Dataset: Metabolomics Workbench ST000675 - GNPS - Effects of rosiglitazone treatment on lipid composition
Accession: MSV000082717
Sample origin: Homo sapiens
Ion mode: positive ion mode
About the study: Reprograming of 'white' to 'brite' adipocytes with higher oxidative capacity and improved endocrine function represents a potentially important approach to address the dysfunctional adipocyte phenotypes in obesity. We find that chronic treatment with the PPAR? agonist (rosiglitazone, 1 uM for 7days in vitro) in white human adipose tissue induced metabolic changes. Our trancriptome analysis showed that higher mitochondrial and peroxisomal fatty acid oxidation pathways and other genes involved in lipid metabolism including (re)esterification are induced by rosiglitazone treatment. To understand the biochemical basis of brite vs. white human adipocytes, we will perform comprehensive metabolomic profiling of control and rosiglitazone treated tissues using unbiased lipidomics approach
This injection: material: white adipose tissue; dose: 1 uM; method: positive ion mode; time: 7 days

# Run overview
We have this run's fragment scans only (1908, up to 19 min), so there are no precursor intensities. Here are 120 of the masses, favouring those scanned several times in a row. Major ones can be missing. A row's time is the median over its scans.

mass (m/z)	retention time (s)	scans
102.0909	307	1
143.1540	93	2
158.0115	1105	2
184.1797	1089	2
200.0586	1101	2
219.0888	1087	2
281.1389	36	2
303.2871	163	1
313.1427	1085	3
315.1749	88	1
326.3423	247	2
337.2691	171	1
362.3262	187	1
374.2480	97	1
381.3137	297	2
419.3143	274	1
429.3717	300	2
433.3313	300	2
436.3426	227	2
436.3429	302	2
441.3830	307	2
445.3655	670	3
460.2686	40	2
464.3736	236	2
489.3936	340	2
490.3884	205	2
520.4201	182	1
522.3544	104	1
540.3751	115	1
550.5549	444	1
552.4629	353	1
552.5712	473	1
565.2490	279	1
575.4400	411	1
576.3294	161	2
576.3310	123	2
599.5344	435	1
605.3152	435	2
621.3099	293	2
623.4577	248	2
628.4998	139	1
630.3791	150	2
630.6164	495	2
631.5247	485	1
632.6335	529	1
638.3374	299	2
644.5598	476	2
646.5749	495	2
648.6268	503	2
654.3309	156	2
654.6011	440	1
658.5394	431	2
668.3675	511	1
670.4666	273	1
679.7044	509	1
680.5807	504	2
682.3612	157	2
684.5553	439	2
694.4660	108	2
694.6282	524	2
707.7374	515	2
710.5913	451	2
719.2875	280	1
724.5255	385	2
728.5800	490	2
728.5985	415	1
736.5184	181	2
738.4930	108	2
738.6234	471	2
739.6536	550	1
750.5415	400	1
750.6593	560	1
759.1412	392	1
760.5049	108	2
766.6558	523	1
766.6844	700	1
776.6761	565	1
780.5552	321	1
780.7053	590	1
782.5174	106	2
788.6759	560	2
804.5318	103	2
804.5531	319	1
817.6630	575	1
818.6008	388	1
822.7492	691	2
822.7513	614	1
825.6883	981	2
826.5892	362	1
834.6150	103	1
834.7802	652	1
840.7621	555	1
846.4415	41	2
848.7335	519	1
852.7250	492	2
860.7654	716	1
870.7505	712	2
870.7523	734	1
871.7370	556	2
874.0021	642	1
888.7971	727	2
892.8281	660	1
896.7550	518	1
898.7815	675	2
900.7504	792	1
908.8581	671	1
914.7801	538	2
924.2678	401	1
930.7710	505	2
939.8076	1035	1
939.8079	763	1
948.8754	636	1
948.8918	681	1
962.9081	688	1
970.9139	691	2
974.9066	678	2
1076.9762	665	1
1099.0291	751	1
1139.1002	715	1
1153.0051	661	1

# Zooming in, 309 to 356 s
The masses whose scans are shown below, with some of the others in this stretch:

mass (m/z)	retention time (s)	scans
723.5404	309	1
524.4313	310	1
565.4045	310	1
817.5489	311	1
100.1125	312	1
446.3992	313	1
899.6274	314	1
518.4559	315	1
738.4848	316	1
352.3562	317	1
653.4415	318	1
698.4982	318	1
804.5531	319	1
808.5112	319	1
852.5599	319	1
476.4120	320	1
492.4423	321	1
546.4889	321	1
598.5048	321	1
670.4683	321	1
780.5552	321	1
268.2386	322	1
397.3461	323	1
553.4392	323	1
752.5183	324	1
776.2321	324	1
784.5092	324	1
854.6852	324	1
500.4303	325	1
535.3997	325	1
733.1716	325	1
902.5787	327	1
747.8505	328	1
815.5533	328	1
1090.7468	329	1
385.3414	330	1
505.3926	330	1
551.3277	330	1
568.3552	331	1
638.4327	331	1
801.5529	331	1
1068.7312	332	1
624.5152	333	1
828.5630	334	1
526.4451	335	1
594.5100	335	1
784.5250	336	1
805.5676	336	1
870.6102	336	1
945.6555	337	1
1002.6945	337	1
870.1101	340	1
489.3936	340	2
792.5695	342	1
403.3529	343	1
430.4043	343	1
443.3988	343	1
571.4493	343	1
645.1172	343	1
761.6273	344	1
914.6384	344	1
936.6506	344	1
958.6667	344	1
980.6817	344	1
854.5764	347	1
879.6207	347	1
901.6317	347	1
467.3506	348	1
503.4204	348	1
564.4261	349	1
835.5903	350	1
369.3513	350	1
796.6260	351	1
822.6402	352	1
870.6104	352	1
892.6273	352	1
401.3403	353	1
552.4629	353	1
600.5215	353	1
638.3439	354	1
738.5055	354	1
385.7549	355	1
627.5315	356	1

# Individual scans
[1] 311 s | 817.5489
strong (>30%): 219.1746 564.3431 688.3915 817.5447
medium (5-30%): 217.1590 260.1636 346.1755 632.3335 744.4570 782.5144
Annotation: C48H73N4O7+; most likely C48H69N3O7 as [M+NH4]+. No structure assigned. Likely class: Benzene and substituted derivatives.
Candidates for C48H69N3O7 [M+NH4]+, with the chance of each: CC(C)(C)c1cc(Cn2c(=O)n(Cc3cc(C(C)(C)C)c(O)c(C(C)(C)C)c3)c(=O)n(C(O)c3cc(C(C)(C)C)c(O)c(C(C)(C)C)c3)c2=O)cc(C(C)(C)C)c1O (in silico) (0.12); CC(C)(C)c1cc(Cn2c(=O)n(Cc3cc(C(C)(C)C)c(O)c(C(C)(C)C)c3)c(=O)n(Cc3cc(C(C)(C)C)c(O)c(C(C)(C)CO)c3)c2=O)cc(C(C)(C)C)c1O (in silico) (0.04); something else (0.84)
Annotated peaks: 217.1590 C15H21O+; 219.1746 C15H23O+; 346.1755 C18H24N3O4+; 564.3431 C33H46N3O5+; 632.3335 C36H46N3O7+; 688.3915 C40H54N3O7+; 744.4570 C44H62N3O7+; 782.5144 C48H68N3O6+; 817.5447 C48H73N4O7+ (precursor)

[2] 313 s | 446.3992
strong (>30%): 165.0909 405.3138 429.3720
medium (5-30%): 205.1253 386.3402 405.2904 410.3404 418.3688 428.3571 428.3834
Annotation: Best ion formula, uncertain: C29H52NO2+. Likely class: Prenol lipids.
Annotated peaks: 165.0909 C10H13O2+; 386.3402 C26H44NO+; 418.3688 C27H48NO2+; 429.3720 C29H49O2+

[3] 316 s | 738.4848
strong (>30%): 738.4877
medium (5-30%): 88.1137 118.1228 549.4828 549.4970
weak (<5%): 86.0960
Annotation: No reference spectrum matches. No formula scored well. Fragments with one fitting formula: 118.1228 C6H16NO+, 88.1137 C5H14N+.

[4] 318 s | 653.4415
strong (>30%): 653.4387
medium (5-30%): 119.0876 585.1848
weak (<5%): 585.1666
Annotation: Best ion formula, uncertain: C40H61O7+. Another ion of the same compound would help confirm this.

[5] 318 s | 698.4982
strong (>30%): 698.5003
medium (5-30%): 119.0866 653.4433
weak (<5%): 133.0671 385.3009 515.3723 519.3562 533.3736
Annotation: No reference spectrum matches. Ranked ion formulas (unconfirmed): C42H68NO7+, score 0.33. Neutral losses: C2H7N to 653.4433. Fragments with one fitting formula: 119.0866 C9H11+.

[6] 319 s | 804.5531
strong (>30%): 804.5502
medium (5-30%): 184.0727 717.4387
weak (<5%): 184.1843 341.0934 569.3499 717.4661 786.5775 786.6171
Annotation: Fragments are those of a phosphatidylcholine. Mass fits PC 38:7, C46H78NO8P, as [M+H]+.
Annotated peaks: 184.0727 C5H15NO4P+; 341.0934 C19H18O4P+; 804.5502 C46H79NO8P+ (precursor)

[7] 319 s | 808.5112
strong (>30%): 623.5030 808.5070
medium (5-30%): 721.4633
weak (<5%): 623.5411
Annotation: Best ion formula, uncertain: C44H75NO10P+.

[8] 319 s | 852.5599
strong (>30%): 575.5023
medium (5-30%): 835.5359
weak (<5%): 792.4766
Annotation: C43H83NO13P+; most likely C43H79O13P as [M+NH4]+. No structure assigned. Likely class: Glycerophospholipids.
Annotated peaks: 575.5023 C37H67O4+; 835.5359 C43H80O13P+

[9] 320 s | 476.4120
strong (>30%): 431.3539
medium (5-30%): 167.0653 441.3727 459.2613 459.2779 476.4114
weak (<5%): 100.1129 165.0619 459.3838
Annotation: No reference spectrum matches. Ranked ion formulas (unconfirmed): C30H54NO3+, score 0.19. Neutral losses: C2H7N to 431.3539.

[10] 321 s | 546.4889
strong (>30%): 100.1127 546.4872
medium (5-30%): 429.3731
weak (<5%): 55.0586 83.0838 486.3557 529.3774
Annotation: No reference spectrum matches. Ranked ion formulas (unconfirmed): C35H64NO3+, score 0.31. Fragments with one fitting formula: 100.1127 C6H14N+.

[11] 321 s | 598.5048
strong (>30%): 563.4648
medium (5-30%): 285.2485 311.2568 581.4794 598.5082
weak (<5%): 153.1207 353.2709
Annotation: C35H68NO6+; most likely C35H64O6 as [M+NH4]+. No structure assigned. Likely class: Glycerolipids.
Annotated peaks: 311.2568 C19H35O3+; 563.4648 C35H63O5+; 581.4794 C35H65O6+; 598.5082 C35H68NO6+ (precursor)

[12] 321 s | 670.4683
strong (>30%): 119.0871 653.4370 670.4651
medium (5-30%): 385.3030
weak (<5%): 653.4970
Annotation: C40H64NO7+; most likely C40H60O7 as [M+NH4]+. No structure assigned.
Annotated peaks: 119.0871 C9H11+; 653.4370 C40H61O7+; 670.4651 C40H64NO7+ (precursor)

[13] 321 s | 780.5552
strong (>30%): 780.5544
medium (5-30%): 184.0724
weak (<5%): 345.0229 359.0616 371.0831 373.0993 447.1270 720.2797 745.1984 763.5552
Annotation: Lipid: PC 36:5 (C44H78NO8P, [M+H]+).
Annotated peaks: 184.0724 C5H15NO4P+; 780.5544 C44H79NO8P+ (precursor)

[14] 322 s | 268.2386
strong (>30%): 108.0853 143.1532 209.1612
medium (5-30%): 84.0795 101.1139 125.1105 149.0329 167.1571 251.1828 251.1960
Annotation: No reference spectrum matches. No formula scored well. Fragments with one fitting formula: 143.1532 C8H19N2+, 84.0795 C5H10N+.

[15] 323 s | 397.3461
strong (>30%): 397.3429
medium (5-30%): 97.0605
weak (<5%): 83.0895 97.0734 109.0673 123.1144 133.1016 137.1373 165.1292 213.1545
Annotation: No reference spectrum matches. No formula scored well. Fragments with one fitting formula: 165.1292 C11H17O+, 133.1016 C10H13+.

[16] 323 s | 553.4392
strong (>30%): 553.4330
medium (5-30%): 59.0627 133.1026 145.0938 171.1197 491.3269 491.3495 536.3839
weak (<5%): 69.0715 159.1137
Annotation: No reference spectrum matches. No formula scored well. Fragments with one fitting formula: 133.1026 C10H13+, 69.0715 C5H9+.

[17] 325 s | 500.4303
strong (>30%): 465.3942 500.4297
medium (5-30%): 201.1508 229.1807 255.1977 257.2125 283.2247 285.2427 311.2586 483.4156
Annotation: Fragments are those of a diacylglycerol. Mass fits DG 26:1, C29H54O5, as [M+NH4]+.
Annotated peaks: 201.1508 C11H21O3+; 229.1807 C13H25O3+; 255.1977 C15H27O3+; 257.2125 C15H29O3+; 285.2427 C17H33O3+; 311.2586 C19H35O3+; 465.3942 C29H53O4+; 500.4297 C29H58NO5+ (precursor)

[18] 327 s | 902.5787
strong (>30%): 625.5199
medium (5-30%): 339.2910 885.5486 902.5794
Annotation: Best ion formula, uncertain: C47H85NO13P+. A better scan would help confirm this.
Annotated peaks: 339.2910 C21H39O3+; 885.5486 C47H82O13P+; 902.5794 C47H85NO13P+ (precursor)

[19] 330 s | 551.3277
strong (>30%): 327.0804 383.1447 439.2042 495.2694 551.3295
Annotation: [M+H]+ of C34H47O4P; best candidate, uncertain: bis(2,4-ditert-butylphenyl) phenyl phosphate, CC(C)(C)c1ccc(OP(=O)(Oc2ccccc2)Oc2ccc(C(C)(C)C)cc2C(C)(C)C)c(C(C)(C)C)c1. Likely class: Organic phosphoric acids and derivatives.
Candidates for C34H47O4P [M+H]+, with the chance of each: bis(2,4-ditert-butylphenyl) phenyl phosphate, CC(C)(C)c1ccc(OP(=O)(Oc2ccccc2)Oc2ccc(C(C)(C)C)cc2C(C)(C)C)c(C(C)(C)C)c1 (0.55); something else (0.45)
Annotated peaks: 327.0804 C18H16O4P+; 383.1447 C22H24O4P+; 439.2042 C26H32O4P+; 495.2694 C30H40O4P+; 551.3295 C34H48O4P+ (precursor)

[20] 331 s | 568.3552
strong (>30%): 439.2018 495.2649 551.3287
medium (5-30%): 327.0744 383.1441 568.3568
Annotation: Appears at about the same time as scan 19, and together they fit one molecule, C34H47O4P, as [M+H]+ there and [M+NH4]+ here. So this ion is probably C34H51NO4P+.
Candidates for C34H47O4P [M+NH4]+, with the chance of each: bis(2,4-ditert-butylphenyl) phenyl phosphate, CC(C)(C)c1ccc(OP(=O)(Oc2ccccc2)Oc2ccc(C(C)(C)C)cc2C(C)(C)C)c(C(C)(C)C)c1 (0.22); CC(C)(C)c1ccc(OP(=O)(Oc2ccc(C(C)(C)C)cc2)Oc2ccc(C(C)(C)C)cc2C(C)(C)C)cc1 (in silico) (0.12); something else (0.66)
Annotated peaks: 383.1441 C22H24O4P+; 439.2018 C26H32O4P+; 495.2649 C30H40O4P+; 551.3287 C34H48O4P+; 568.3568 C34H51NO4P+ (precursor)

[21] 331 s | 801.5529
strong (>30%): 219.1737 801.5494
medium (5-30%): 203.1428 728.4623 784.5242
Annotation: [M+NH4]+ of C48H69N3O6; best candidate, uncertain: Irganox 3114, CC(C)(C)c1cc(Cn2c(=O)n(Cc3cc(C(C)(C)C)c(O)c(C(C)(C)C)c3)c(=O)n(Cc3cc(C(C)(C)C)c(O)c(C(C)(C)C)c3)c2=O)cc(C(C)(C)C)c1O. Likely class: Benzene and substituted derivatives.
Candidates for C48H69N3O6 [M+NH4]+, with the chance of each: Irganox 3114, CC(C)(C)c1cc(Cn2c(=O)n(Cc3cc(C(C)(C)C)c(O)c(C(C)(C)C)c3)c(=O)n(Cc3cc(C(C)(C)C)c(O)c(C(C)(C)C)c3)c2=O)cc(C(C)(C)C)c1O (0.66); something else (0.34)
Annotated peaks: 203.1428 C14H19O+; 728.4623 C44H62N3O6+; 784.5242 C48H70N3O6+; 801.5494 C48H73N4O6+ (precursor)

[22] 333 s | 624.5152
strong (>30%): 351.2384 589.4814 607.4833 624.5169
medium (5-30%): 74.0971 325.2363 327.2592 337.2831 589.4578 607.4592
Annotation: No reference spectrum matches. Ranked ion formulas (unconfirmed): C37H70NO6+, score 0.17. Neutral losses: H2O + NH3 to 589.4814. Fragments with one fitting formula: 74.0971 C4H12N+.

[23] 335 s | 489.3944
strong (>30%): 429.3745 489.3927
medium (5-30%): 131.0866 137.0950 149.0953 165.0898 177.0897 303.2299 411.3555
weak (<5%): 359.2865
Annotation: Ion formula C31H53O4+; adduct and structure open.
Annotated peaks: 131.0866 C10H11+; 137.0950 C9H13O+; 149.0953 C10H13O+; 303.2299 C20H31O2+; 429.3745 C29H49O2+; 489.3927 C31H53O4+ (precursor)

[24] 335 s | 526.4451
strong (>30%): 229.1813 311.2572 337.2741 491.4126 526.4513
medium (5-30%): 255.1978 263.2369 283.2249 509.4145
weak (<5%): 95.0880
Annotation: diacylglycerol; DG 28:2; C31H56O5; [M+NH4]+.
Annotated peaks: 229.1813 C13H25O3+; 255.1978 C15H27O3+; 263.2369 C18H31O+; 283.2249 C17H31O3+; 311.2572 C19H35O3+; 337.2741 C21H37O3+; 491.4126 C31H55O4+; 526.4513 C31H60NO5+ (precursor)

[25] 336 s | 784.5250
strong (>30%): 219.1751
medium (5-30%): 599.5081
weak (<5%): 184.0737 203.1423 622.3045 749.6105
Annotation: Elutes with scan 21, and together they fit one molecule, C48H69N3O6, as [M+NH4]+ there and [M+H]+ here. The ion is then C48H70N3O6+.
Annotated peaks: 219.1751 C15H23O+

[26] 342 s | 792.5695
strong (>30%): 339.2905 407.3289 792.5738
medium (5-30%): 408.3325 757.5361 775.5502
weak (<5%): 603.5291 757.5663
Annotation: Ion formula C42H83NO10P+; adduct and structure open. Likely class: Glycerophospholipids.
Annotated peaks: 339.2905 C21H39O3+; 408.3325 C21H46NO6+; 757.5361 C42H78O9P+; 775.5502 C42H80O10P+; 792.5738 C42H83NO10P+ (precursor)

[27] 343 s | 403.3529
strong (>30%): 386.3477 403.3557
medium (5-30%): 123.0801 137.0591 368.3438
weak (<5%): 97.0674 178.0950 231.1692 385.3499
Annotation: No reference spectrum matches. Ranked ion formulas (unconfirmed): C22H47N2O4+, score 0.54. If right, neutral C22H46N2O4, [M+H]+. Assuming C22H47N2O4+: fragments: 137.0591 C8H9O2+, 123.0801 C8H11O+.

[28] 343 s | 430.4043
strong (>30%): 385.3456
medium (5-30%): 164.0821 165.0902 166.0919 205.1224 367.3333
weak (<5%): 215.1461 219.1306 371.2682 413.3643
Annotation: Best ion formula, uncertain: C29H52NO+.
Annotated peaks: 385.3456 C27H45O+

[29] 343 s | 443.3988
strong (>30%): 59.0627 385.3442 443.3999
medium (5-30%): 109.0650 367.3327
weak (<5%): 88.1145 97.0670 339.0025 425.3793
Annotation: Best ion formula, uncertain: C29H51N2O+. Likely class: Steroids and steroid derivatives.
Annotated peaks: 109.0650 C7H9O+; 385.3442 C27H45O+; 443.3999 C29H51N2O+ (precursor)

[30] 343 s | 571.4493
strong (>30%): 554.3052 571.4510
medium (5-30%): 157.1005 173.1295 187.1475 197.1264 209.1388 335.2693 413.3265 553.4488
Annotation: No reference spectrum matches. No formula scored well.

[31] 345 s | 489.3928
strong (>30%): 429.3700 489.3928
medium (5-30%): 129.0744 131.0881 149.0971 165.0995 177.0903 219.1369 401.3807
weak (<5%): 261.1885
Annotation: Best ion formula, uncertain: C31H53O4+.
Annotated peaks: 149.0971 C10H13O+; 177.0903 C11H13O2+; 219.1369 C14H19O2+; 401.3807 C28H49O+; 429.3700 C29H49O2+; 489.3928 C31H53O4+ (precursor)

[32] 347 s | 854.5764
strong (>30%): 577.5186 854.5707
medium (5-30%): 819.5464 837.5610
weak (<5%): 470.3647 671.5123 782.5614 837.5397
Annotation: phosphatidylinositol; PI 34:1; C43H81O13P; [M+NH4]+. Sum composition; the individual chains are not resolved.
Annotated peaks: 577.5186 C37H69O4+; 819.5464 C43H80O12P+; 854.5707 C43H85NO13P+ (precursor)

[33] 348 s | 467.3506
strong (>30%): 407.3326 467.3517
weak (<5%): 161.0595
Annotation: Ion formula C29H48NaO3+; adduct and structure open. Another ion of the same compound would help confirm this.

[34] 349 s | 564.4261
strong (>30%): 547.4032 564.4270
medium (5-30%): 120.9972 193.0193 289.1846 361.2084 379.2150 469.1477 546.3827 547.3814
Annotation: Tentatively Propanoic acid, 3,3'-sulfonylbis-, didodecyl ester, CCCCCCCCCCCCOC(=O)CCS(=O)(=O)CCC(=O)OCCCCCCCCCCCC or a related isomer (C30H58O6S, [M+NH4]+).
Annotated peaks: 120.9972 C3H5O3S+; 289.1846 C15H29O3S+; 379.2150 C18H35O6S+; 547.4032 C30H59O6S+; 564.4270 C30H62NO6S+ (precursor)

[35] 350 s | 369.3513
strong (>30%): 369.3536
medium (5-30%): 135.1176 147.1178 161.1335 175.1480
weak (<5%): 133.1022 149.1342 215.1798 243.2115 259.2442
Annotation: Ion formula C27H45+; adduct and structure open. Likely class: Steroids and steroid derivatives.
Annotated peaks: 133.1022 C10H13+; 135.1176 C10H15+; 147.1178 C11H15+; 149.1342 C11H17+; 161.1335 C12H17+; 175.1480 C13H19+; 215.1798 C16H23+; 243.2115 C18H27+; 259.2442 C19H31+; 369.3536 C27H45+ (precursor)

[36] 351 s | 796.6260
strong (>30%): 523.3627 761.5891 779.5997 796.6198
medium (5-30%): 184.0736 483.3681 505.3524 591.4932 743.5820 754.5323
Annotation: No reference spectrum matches. No formula scored well. Neutral losses: NH3 to 779.5997, H2O + NH3 to 761.5891.

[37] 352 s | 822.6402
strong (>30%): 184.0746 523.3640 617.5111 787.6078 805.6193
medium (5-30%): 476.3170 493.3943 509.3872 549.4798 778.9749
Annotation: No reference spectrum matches. No formula scored well. Neutral losses: NH3 to 805.6193, H2O + NH3 to 787.6078.

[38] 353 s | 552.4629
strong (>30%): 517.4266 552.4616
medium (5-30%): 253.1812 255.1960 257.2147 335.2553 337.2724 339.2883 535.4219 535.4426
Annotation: diacylglycerol; DG 30:3; C33H58O5; [M+NH4]+.
Annotated peaks: 253.1812 C15H25O3+; 255.1960 C15H27O3+; 337.2724 C21H37O3+; 339.2883 C21H39O3+; 517.4266 C33H57O4+; 552.4616 C33H62NO5+ (precursor)

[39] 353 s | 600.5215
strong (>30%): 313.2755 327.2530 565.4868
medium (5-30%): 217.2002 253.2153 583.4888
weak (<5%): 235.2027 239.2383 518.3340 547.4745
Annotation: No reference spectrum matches. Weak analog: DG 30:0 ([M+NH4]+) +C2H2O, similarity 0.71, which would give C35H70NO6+. No formula scored well. Neutral losses: H2O + NH3 to 565.4868.

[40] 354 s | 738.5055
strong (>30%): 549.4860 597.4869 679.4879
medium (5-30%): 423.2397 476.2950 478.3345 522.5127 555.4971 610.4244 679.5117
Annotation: PE 36:5, C41H72NO8P, [M+H]+; phosphatidylethanolamine by its class-specific fragments. Only the total of carbons and double bonds is known.
Annotated peaks: 476.2950 C27H43NO4P+; 549.4860 C35H65O4+; 555.4971 C34H67O5+; 610.4244 C34H61NO6P+

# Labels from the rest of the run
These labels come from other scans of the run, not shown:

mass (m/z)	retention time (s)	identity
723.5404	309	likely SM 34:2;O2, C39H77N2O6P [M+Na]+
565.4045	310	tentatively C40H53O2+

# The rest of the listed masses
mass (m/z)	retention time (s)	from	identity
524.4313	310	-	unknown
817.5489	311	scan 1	probably C48H69N3O7 [M+NH4]+
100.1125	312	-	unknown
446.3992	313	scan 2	tentatively C29H52NO2+
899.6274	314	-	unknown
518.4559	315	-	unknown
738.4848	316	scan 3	unknown
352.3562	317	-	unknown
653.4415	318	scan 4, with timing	probably [M+H]+ of the molecule that gives 670.4683 (C40H60O7)
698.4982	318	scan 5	unknown
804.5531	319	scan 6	PC 38:7, C46H78NO8P [M+H]+
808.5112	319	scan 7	tentatively C44H75NO10P+
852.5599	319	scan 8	probably C43H79O13P [M+NH4]+
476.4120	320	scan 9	unknown
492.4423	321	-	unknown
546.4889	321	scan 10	unknown
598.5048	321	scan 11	probably C35H64O6 [M+NH4]+
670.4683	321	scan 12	probably C40H60O7 [M+NH4]+
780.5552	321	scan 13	PC 36:5, C44H78NO8P [M+H]+
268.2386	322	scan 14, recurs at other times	unknown (perhaps background, or a peak's tail)
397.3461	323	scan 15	unknown
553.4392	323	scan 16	unknown
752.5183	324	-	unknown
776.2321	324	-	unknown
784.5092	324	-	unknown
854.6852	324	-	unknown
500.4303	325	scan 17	DG 26:1, C29H54O5 [M+NH4]+
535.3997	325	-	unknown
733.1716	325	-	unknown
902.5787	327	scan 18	tentatively C47H85NO13P+
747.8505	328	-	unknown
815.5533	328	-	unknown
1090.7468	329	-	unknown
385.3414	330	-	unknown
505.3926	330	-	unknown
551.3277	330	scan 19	tentatively bis(2,4-ditert-butylphenyl) phenyl phosphate, C34H47O4P [M+H]+, usually a lab contaminant
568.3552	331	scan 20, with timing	probably [M+NH4]+ of the molecule that gives 551.3277 (tentatively bis(2,4-ditert-butylphenyl) phenyl phosphate), usually a lab contaminant
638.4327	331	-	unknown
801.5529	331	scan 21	tentatively Irganox 3114, C48H69N3O6 [M+NH4]+, usually a lab contaminant
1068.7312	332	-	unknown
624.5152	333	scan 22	unknown
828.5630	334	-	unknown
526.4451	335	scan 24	DG 28:2, C31H56O5 [M+NH4]+
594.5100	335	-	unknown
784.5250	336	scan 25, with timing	probably [M+H]+ of the molecule that gives 801.5529 (tentatively Irganox 3114), usually a lab contaminant
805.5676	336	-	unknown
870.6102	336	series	likely an ethoxylated polymer, in a series 44.026 Da apart in neutral mass
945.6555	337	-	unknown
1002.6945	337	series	likely an ethoxylated polymer, in a series 44.026 Da apart in neutral mass
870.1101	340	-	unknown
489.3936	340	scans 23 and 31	C31H53O4+
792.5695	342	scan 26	C42H83NO10P+
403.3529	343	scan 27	unknown
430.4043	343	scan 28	tentatively C29H52NO+
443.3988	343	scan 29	tentatively C29H51N2O+
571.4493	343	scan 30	unknown
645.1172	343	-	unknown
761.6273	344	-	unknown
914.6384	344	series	likely an ethoxylated polymer, in a series 44.026 Da apart in neutral mass
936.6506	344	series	likely an ethoxylated polymer, in a series 44.026 Da apart in neutral mass
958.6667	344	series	likely an ethoxylated polymer, in a series 44.026 Da apart in neutral mass
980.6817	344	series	likely an ethoxylated polymer, in a series 44.026 Da apart in neutral mass
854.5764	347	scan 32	PI 34:1, C43H81O13P [M+NH4]+
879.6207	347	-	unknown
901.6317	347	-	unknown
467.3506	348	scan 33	probably C29H48NaO3+
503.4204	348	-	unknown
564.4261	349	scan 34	tentatively Propanoic acid, 3,3'-sulfonylbis-, didodecyl ester or an isomer, C30H58O6S [M+NH4]+, usually a lab contaminant
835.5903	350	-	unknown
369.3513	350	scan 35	C27H45+
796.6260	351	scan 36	unknown
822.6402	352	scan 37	unknown
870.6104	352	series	likely an ethoxylated polymer, in a series 44.026 Da apart in neutral mass
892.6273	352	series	likely an ethoxylated polymer, in a series 44.026 Da apart in neutral mass
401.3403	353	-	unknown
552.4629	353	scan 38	DG 30:3, C33H58O5 [M+NH4]+
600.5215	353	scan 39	unknown
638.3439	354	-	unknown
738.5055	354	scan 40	PE 36:5, C41H72NO8P [M+H]+
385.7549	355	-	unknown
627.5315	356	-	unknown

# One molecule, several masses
- At 321 s, 2 masses probably come from one molecule, C40H60O7: 670.4683 [M+NH4]+ and 653.4415 [M+H]+.
- At 330 s, 2 masses probably come from one molecule, tentatively bis(2,4-ditert-butylphenyl) phenyl phosphate (C34H47O4P), usually a lab contaminant: 551.3277 [M+H]+ and 568.3552 [M+NH4]+.
- At 331 s, 2 masses probably come from one molecule, tentatively Irganox 3114 (C48H69N3O6), usually a lab contaminant: 801.5529 [M+NH4]+ and 784.5250 [M+H]+.